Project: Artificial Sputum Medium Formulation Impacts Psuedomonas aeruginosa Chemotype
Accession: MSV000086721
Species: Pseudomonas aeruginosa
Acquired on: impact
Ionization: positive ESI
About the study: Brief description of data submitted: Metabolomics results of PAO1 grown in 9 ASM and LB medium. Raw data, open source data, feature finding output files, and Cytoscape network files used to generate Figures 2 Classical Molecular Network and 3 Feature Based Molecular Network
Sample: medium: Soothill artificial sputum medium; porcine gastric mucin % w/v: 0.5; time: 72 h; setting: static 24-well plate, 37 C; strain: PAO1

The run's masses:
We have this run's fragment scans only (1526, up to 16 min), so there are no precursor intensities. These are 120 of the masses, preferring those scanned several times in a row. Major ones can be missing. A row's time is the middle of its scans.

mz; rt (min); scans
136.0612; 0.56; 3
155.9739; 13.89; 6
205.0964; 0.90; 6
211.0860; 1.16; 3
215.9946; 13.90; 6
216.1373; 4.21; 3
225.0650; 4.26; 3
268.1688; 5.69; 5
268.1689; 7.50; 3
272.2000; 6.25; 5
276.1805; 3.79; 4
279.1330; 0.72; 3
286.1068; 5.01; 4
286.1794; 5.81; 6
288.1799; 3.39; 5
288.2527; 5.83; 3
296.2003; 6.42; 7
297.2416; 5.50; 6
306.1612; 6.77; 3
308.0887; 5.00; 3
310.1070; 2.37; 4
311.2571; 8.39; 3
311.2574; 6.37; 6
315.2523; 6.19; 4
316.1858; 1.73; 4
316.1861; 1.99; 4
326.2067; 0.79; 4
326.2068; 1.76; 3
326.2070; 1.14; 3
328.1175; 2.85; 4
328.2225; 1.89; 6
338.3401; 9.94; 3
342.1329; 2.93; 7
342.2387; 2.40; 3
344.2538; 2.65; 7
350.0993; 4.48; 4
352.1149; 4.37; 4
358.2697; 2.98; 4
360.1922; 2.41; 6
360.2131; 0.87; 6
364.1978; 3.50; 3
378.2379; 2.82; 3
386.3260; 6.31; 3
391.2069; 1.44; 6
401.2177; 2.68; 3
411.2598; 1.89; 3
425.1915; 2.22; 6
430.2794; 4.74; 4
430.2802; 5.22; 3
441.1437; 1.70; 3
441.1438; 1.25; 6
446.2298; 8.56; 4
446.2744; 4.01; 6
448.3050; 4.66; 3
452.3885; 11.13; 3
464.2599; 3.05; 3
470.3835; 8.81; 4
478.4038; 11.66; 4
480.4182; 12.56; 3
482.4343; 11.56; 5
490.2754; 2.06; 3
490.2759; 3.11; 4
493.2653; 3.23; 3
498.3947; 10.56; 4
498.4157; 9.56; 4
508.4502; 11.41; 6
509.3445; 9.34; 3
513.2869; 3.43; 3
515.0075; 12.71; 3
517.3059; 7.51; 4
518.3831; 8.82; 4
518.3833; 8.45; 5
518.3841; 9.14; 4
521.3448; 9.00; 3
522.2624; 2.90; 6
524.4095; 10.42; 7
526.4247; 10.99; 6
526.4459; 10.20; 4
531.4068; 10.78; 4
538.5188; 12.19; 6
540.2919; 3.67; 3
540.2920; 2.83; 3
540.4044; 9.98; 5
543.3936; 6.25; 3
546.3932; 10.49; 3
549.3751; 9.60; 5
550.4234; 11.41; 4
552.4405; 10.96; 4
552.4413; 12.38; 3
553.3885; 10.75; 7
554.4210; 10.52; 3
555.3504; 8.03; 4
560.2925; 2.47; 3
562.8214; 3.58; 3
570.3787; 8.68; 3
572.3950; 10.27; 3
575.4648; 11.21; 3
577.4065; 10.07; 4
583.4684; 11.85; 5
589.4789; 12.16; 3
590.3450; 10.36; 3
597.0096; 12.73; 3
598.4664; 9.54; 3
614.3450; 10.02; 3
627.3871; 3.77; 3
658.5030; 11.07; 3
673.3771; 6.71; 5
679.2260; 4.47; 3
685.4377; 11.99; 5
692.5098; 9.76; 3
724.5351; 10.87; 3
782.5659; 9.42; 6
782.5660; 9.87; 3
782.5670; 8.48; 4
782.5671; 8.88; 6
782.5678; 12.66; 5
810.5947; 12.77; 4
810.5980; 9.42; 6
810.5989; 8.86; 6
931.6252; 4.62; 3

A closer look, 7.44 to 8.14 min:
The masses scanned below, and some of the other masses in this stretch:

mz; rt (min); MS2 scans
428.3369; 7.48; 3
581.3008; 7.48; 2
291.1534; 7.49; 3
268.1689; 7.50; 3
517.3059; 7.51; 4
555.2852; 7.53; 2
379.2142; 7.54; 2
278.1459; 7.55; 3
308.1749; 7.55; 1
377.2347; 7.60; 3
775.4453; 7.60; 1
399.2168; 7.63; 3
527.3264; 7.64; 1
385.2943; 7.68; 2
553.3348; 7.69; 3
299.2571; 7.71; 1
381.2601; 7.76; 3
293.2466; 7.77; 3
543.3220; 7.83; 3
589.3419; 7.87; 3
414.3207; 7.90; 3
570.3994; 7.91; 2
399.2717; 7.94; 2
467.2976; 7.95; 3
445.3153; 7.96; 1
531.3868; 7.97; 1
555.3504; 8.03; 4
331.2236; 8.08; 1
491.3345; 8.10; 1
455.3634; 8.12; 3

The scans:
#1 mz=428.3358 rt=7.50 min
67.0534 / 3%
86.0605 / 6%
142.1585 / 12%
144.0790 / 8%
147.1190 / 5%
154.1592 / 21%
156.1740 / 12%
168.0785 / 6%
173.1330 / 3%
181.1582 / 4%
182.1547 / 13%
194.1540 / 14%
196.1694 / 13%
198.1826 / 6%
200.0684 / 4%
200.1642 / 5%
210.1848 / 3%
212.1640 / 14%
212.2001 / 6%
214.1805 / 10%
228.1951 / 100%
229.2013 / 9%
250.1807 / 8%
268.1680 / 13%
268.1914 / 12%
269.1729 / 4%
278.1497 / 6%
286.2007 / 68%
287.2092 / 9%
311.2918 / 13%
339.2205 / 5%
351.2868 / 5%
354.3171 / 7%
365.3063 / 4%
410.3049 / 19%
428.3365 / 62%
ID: Formula candidates: C24H46NO5+ 0.80. Under C24H46NO5+: fragment formulas: 286.2007 C15H28NO4+, 268.1914 C15H26NO3+, 228.1951 C13H26NO2+, 214.1805 C12H24NO2+, 212.2001 C13H26NO+, 212.1640 C12H22NO2+, 200.1642 C11H22NO2+, 196.1694 C12H22NO+, 194.1540 C12H20NO+, 156.1740 C10H22N+, 154.1592 C10H20N+.

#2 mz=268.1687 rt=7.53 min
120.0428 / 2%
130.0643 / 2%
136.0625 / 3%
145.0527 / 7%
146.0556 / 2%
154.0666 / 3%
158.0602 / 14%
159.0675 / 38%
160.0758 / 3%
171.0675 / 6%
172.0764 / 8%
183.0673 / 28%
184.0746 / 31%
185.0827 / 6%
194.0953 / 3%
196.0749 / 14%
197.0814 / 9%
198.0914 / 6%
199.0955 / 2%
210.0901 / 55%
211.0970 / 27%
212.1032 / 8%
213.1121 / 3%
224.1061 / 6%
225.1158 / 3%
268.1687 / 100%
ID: Formula candidates: C18H22NO+ 0.90. The first would be C18H21NO as [M+H]+. Under C18H22NO+: assigned ions: 224.1061 C15H14NO+, 210.0901 C14H12NO+, 198.0914 C13H12NO+, 196.0749 C13H10NO+, 194.0953 C14H12N+, 184.0746 C12H10NO+, 172.0764 C11H10NO+, 160.0758 C10H10NO+, 158.0602 C10H8NO+, 130.0643 C9H8N+.

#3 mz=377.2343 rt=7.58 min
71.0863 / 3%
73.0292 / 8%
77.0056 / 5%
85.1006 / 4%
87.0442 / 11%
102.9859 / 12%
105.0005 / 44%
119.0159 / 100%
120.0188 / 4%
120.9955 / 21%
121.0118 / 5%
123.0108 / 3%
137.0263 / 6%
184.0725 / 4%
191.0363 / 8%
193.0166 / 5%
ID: C19H37O5S+; most likely C19H36O5S as [M+H]+. No structure assigned. (p = 0.88). Likely class: Carboxylic acids and derivatives.
Peak formulas, by exact mass:
m/z 73.0292 C3H5O2+
m/z 77.0056 C2H5OS+
m/z 87.0442 C4H7O2+
m/z 105.0005 C3H5O2S+
m/z 119.0159 C4H7O2S+
m/z 120.9955 C3H5O3S+
m/z 137.0263 C4H9O3S+
m/z 191.0363 C7H11O4S+
m/z 193.0166 C6H9O5S+

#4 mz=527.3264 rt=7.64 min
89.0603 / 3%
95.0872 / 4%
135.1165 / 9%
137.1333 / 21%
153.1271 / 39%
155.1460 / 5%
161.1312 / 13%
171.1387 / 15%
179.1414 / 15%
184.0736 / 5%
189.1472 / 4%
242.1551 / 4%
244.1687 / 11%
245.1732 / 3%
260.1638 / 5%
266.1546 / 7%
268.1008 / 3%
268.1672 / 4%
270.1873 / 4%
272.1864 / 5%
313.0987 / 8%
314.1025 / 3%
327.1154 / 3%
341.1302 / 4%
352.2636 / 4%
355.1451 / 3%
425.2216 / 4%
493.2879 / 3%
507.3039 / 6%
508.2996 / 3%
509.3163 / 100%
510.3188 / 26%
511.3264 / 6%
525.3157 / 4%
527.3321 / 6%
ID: Mass differences fit H2O to 509.3163. By mass alone: 135.1165 C10H15+.

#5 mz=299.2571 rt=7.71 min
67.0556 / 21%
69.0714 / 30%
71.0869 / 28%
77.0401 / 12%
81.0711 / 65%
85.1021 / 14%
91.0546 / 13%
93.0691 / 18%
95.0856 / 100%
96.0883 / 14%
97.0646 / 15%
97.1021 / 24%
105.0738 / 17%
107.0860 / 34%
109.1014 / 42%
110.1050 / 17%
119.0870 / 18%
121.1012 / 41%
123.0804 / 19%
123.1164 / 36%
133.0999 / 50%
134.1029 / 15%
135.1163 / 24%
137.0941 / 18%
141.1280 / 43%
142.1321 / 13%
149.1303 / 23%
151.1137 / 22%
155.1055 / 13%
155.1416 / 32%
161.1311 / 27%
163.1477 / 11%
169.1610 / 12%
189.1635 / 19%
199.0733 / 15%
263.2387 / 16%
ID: By mass alone: 141.1280 C9H17O+, 123.1164 C9H15+, 109.1014 C8H13+, 95.0856 C7H11+, 93.0691 C7H9+, 91.0546 C7H7+.

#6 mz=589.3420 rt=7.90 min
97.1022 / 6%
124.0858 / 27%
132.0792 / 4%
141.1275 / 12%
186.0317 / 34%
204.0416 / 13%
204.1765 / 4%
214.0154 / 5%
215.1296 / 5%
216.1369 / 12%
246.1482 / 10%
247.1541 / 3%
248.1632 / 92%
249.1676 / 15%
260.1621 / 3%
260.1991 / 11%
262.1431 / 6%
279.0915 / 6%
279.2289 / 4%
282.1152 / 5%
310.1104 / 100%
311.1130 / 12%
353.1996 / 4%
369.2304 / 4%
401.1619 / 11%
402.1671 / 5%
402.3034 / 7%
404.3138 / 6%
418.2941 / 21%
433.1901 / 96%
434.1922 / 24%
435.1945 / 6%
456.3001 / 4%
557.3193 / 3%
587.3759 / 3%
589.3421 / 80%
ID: C31H49N4O5S+; most likely C31H48N4O5S as [M+H]+. No structure assigned. (p = 0.77).
Peak formulas, by exact mass:
m/z 141.1275 C9H17O+
m/z 186.0317 C11H6O3+•
m/z 204.0416 C11H8O4+•
m/z 215.1296 C12H15N4+
m/z 246.1482 C15H20NO2+
m/z 248.1632 C15H22NO2+
m/z 262.1431 C15H20NO3+
m/z 282.1152 C14H20NO3S+
m/z 310.1104 C15H20NO4S+
m/z 401.1619 C20H25N4O3S+
m/z 402.3034 C22H44NO3S+
m/z 418.2941 C25H40NO4+
m/z 433.1901 C21H29N4O4S+
m/z 456.3001 C30H38N3O+
m/z 589.3421 C31H49N4O5S+ (precursor)

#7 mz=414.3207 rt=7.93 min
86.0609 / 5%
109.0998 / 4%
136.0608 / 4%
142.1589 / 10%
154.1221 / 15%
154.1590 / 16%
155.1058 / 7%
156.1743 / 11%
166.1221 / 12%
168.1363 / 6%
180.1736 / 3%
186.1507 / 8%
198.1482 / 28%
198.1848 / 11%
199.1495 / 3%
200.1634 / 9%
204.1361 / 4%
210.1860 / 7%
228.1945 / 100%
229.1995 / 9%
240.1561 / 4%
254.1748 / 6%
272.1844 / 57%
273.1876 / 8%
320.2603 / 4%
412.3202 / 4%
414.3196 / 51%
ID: Formula candidates: C23H44NO5+ 0.79. The first would be C23H43NO5 as [M+H]+. Under C23H44NO5+: fragments: 272.1844 C14H26NO4+, 254.1748 C14H24NO3+, 228.1945 C13H26NO2+, 210.1860 C13H24NO+, 200.1634 C11H22NO2+, 198.1848 C12H24NO+, 198.1482 C11H20NO2+, 166.1221 C10H16NO+, 156.1743 C10H22N+, 155.1058 C9H15O2+, 154.1590 C10H20N+, 154.1221 C9H16NO+, 142.1589 C9H20N+, 86.0609 C4H8NO+.

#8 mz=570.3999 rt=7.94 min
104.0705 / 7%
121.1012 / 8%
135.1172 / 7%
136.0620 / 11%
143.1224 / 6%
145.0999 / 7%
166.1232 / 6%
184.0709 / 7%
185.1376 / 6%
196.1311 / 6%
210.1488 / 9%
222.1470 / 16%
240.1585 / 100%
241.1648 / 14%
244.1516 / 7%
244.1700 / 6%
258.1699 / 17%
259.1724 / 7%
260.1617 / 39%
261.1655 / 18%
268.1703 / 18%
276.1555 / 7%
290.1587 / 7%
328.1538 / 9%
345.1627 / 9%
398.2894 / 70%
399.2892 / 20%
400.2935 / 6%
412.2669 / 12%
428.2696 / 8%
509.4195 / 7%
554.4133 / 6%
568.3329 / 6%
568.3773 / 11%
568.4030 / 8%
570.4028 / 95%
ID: By mass alone: 166.1232 C10H16NO+, 135.1172 C10H15+, 121.1012 C9H13+, 104.0705 C4H10NO2+.

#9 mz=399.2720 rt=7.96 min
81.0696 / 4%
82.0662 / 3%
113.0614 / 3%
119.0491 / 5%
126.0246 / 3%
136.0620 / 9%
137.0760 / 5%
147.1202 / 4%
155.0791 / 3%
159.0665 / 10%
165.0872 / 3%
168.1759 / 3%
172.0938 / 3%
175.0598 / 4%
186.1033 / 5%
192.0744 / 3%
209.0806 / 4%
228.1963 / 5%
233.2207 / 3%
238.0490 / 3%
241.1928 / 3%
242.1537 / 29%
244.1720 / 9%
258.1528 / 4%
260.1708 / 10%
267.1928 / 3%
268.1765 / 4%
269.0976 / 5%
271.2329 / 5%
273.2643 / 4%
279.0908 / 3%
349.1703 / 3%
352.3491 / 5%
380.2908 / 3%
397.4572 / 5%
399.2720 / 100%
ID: By mass alone: 81.0696 C6H9+.

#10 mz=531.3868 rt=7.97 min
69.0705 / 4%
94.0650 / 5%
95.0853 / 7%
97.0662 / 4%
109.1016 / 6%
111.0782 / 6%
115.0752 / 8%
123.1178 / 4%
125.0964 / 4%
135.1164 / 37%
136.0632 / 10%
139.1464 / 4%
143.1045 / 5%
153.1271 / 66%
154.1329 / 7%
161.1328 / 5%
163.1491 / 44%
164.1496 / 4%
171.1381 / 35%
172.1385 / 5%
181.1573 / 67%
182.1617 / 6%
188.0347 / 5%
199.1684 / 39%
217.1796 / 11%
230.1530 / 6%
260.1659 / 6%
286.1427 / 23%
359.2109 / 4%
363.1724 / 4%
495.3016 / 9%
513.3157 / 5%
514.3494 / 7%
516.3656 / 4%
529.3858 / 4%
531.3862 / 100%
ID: By mass alone: 171.1381 C10H19O2+, 161.1328 C12H17+, 135.1164 C10H15+, 125.0964 C8H13O+, 115.0752 C6H11O2+, 109.1016 C8H13+, 95.0853 C7H11+, 94.0650 C6H8N+, 69.0705 C5H9+.

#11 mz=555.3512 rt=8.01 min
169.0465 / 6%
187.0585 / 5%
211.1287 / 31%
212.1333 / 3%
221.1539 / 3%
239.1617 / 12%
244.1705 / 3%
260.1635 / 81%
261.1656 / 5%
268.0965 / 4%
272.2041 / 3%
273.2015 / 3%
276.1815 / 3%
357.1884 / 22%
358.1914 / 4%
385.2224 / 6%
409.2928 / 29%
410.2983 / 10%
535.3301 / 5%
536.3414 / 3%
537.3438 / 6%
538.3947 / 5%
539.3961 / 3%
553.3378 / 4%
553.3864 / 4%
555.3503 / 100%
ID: The ion is C28H52NaO9+.

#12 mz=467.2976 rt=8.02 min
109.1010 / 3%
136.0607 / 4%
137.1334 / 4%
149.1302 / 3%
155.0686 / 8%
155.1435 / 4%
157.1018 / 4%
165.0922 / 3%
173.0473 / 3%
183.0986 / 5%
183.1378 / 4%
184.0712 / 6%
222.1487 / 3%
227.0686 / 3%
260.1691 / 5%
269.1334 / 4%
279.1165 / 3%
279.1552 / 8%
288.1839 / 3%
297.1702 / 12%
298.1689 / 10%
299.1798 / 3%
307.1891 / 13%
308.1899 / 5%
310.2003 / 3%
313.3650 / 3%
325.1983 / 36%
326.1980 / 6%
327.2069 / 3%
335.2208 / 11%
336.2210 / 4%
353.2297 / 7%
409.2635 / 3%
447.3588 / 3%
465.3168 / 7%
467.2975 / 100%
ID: By mass alone: 157.1018 C12H13+, 155.1435 C10H19O+, 109.1010 C8H13+.

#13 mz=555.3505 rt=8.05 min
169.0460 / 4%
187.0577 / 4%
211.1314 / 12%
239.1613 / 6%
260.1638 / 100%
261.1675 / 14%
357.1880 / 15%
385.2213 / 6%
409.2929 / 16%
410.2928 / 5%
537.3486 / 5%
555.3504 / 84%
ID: The ion is C28H52NaO9+.

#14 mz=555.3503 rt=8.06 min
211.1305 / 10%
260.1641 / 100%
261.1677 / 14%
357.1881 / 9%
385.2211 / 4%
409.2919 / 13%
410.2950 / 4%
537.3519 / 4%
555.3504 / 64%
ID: The ion is C28H52NaO9+.

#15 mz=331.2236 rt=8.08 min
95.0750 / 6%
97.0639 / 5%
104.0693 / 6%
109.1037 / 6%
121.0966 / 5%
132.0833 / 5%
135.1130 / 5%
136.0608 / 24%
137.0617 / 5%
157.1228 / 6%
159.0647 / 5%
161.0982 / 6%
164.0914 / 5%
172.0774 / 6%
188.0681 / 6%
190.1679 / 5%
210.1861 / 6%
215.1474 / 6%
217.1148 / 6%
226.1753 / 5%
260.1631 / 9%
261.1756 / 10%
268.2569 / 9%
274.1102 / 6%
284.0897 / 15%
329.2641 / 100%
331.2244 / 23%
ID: The ion is C19H32NaO3+. This ion alone may not settle the call. Some main peaks are unassigned, so the spectrum may be mixed.

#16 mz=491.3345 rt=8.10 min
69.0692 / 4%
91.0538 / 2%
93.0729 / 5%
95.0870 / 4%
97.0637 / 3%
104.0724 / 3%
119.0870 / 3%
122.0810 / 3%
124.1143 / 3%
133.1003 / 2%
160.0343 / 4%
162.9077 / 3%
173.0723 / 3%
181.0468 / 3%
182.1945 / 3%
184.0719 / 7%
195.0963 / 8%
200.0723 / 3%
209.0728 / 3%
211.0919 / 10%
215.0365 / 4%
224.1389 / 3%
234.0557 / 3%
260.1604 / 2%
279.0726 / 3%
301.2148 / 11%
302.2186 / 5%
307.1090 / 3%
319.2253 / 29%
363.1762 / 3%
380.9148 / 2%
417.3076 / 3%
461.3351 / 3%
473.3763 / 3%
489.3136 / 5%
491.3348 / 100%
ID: Ion formula probably C29H47O6+.

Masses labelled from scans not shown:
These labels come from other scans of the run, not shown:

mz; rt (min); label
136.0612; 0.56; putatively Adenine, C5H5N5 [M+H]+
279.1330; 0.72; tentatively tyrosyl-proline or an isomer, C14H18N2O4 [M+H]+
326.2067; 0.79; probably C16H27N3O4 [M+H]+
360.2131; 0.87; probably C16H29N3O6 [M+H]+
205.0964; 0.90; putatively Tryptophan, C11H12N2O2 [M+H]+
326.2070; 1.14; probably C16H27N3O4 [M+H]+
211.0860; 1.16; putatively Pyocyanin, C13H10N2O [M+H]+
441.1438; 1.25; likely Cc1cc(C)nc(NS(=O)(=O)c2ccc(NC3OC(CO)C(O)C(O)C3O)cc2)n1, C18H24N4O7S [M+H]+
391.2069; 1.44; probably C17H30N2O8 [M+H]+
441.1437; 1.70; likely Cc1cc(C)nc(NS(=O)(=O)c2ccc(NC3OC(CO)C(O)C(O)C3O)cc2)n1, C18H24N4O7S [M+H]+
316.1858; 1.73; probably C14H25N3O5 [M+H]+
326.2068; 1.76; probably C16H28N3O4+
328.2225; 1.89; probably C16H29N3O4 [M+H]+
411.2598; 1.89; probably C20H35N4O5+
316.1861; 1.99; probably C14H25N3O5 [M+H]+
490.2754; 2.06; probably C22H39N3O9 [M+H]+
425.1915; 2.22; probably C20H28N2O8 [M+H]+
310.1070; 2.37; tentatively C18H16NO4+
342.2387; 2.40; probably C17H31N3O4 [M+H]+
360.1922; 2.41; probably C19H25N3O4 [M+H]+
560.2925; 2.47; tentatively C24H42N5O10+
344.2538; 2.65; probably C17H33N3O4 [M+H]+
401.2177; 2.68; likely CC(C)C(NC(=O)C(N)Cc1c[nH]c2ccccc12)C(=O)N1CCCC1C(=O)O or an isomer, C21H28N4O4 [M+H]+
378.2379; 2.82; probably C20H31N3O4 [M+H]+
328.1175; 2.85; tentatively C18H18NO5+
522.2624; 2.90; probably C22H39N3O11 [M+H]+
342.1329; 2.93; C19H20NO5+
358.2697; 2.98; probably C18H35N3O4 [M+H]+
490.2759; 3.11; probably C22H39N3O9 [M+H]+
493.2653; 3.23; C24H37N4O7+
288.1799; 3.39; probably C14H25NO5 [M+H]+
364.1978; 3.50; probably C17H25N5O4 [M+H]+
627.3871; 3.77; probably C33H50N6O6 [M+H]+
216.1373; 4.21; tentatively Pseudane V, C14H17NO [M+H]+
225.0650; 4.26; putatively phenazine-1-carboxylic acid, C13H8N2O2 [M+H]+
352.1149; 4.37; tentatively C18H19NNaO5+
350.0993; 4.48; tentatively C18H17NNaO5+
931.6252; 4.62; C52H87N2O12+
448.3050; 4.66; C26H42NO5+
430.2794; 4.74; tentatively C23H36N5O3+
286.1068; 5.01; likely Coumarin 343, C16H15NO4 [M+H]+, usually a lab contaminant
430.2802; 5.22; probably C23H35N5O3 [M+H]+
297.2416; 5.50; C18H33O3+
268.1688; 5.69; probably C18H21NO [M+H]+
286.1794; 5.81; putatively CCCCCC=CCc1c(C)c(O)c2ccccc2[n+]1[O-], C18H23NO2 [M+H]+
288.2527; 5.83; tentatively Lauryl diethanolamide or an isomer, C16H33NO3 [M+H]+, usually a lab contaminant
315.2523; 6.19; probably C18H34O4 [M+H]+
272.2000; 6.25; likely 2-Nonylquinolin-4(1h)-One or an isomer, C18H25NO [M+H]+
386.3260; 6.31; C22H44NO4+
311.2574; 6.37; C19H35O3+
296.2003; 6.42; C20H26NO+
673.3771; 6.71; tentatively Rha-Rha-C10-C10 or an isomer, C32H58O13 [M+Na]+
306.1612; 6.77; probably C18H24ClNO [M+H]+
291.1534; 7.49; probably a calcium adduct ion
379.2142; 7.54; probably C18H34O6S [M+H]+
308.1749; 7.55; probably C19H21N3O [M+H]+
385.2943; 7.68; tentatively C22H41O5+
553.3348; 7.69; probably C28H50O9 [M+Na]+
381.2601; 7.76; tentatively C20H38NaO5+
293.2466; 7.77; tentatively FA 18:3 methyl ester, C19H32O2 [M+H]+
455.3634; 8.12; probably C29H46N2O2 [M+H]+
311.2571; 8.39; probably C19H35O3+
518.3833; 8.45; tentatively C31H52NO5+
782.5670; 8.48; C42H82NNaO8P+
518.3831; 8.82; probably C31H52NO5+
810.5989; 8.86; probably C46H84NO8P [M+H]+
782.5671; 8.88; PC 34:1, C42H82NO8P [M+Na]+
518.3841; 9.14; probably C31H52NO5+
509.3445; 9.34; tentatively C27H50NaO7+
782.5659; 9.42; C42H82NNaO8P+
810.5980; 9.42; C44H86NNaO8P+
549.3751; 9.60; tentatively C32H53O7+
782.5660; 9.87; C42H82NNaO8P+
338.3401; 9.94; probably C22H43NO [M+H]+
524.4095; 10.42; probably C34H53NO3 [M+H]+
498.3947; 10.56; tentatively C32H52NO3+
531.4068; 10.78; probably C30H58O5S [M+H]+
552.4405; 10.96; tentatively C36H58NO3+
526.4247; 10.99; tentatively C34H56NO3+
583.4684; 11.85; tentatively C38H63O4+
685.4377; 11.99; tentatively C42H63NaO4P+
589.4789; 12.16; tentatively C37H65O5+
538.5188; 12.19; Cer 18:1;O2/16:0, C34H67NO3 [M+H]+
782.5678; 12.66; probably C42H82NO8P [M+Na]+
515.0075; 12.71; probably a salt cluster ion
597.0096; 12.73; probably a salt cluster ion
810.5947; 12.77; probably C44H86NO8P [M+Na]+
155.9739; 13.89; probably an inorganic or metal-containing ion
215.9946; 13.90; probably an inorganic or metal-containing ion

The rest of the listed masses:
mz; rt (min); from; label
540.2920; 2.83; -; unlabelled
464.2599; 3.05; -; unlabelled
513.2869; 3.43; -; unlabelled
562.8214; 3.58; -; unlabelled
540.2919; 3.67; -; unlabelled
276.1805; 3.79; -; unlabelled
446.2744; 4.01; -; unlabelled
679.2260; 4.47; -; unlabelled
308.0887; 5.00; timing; probably [M+Na]+ of the molecule that gives 286.1068 (likely Coumarin 343), usually a lab contaminant
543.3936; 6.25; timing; probably [2M+H]+ of the molecule that gives 272.2000 (likely 2-Nonylquinolin-4(1h)-One or an isomer)
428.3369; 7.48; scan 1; unlabelled
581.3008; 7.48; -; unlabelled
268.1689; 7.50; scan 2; unlabelled
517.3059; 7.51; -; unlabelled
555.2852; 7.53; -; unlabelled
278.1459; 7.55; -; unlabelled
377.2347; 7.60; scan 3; probably C19H36O5S [M+H]+
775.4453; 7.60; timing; probably [2M+Na]+ of the molecule that gives 377.2347 (C19H36O5S)
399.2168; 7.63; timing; probably [M+Na]+ of the molecule that gives 377.2347 (C19H36O5S)
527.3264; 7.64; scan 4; unlabelled
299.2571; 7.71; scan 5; unlabelled
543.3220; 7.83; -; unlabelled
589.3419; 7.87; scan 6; probably C31H48N4O5S [M+H]+
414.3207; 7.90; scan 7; unlabelled
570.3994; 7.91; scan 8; unlabelled
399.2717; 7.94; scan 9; unlabelled
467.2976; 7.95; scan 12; unlabelled
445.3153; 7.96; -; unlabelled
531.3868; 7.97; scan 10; unlabelled
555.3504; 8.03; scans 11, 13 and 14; probably C28H52NaO9+
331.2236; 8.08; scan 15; probably C19H32NaO3+ (the spectrum may be mixed)
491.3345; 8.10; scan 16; tentatively C29H47O6+
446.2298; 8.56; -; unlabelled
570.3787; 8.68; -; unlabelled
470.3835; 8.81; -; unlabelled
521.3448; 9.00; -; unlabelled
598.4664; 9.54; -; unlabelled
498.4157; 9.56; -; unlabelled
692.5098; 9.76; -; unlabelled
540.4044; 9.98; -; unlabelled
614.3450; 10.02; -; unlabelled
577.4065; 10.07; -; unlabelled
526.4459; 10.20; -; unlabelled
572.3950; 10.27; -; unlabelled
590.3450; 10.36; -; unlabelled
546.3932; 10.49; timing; probably [M+Na]+ of the molecule that gives 524.4095 (C34H53NO3)
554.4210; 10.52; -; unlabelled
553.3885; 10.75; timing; probably [M+Na]+ of the molecule that gives 531.4068 (C30H58O5S)
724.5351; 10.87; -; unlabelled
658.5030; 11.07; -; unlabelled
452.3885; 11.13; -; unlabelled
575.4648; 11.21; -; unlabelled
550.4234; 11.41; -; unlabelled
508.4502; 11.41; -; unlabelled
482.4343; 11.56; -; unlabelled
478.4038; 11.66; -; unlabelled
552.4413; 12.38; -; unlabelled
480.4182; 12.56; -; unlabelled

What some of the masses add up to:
- At 5.01 min, 2 masses probably come from one molecule, likely Coumarin 343 (C16H15NO4), usually a lab contaminant: 286.1068 [M+H]+ and 308.0887 [M+Na]+.
- At 6.25 min, 2 masses probably come from one molecule, likely 2-Nonylquinolin-4(1h)-One or an isomer (C18H25NO): 272.2000 [M+H]+ and 543.3936 [2M+H]+.
- At 7.60 min, 3 masses probably come from one molecule, C19H36O5S: 377.2347 [M+H]+, 399.2168 [M+Na]+ and 775.4453 [2M+Na]+.
- At 10.42 min, 2 masses probably come from one molecule, C34H53NO3: 524.4095 [M+H]+ and 546.3932 [M+Na]+.
- At 10.78 min, 2 masses probably come from one molecule, C30H58O5S: 531.4068 [M+H]+ and 553.3885 [M+Na]+.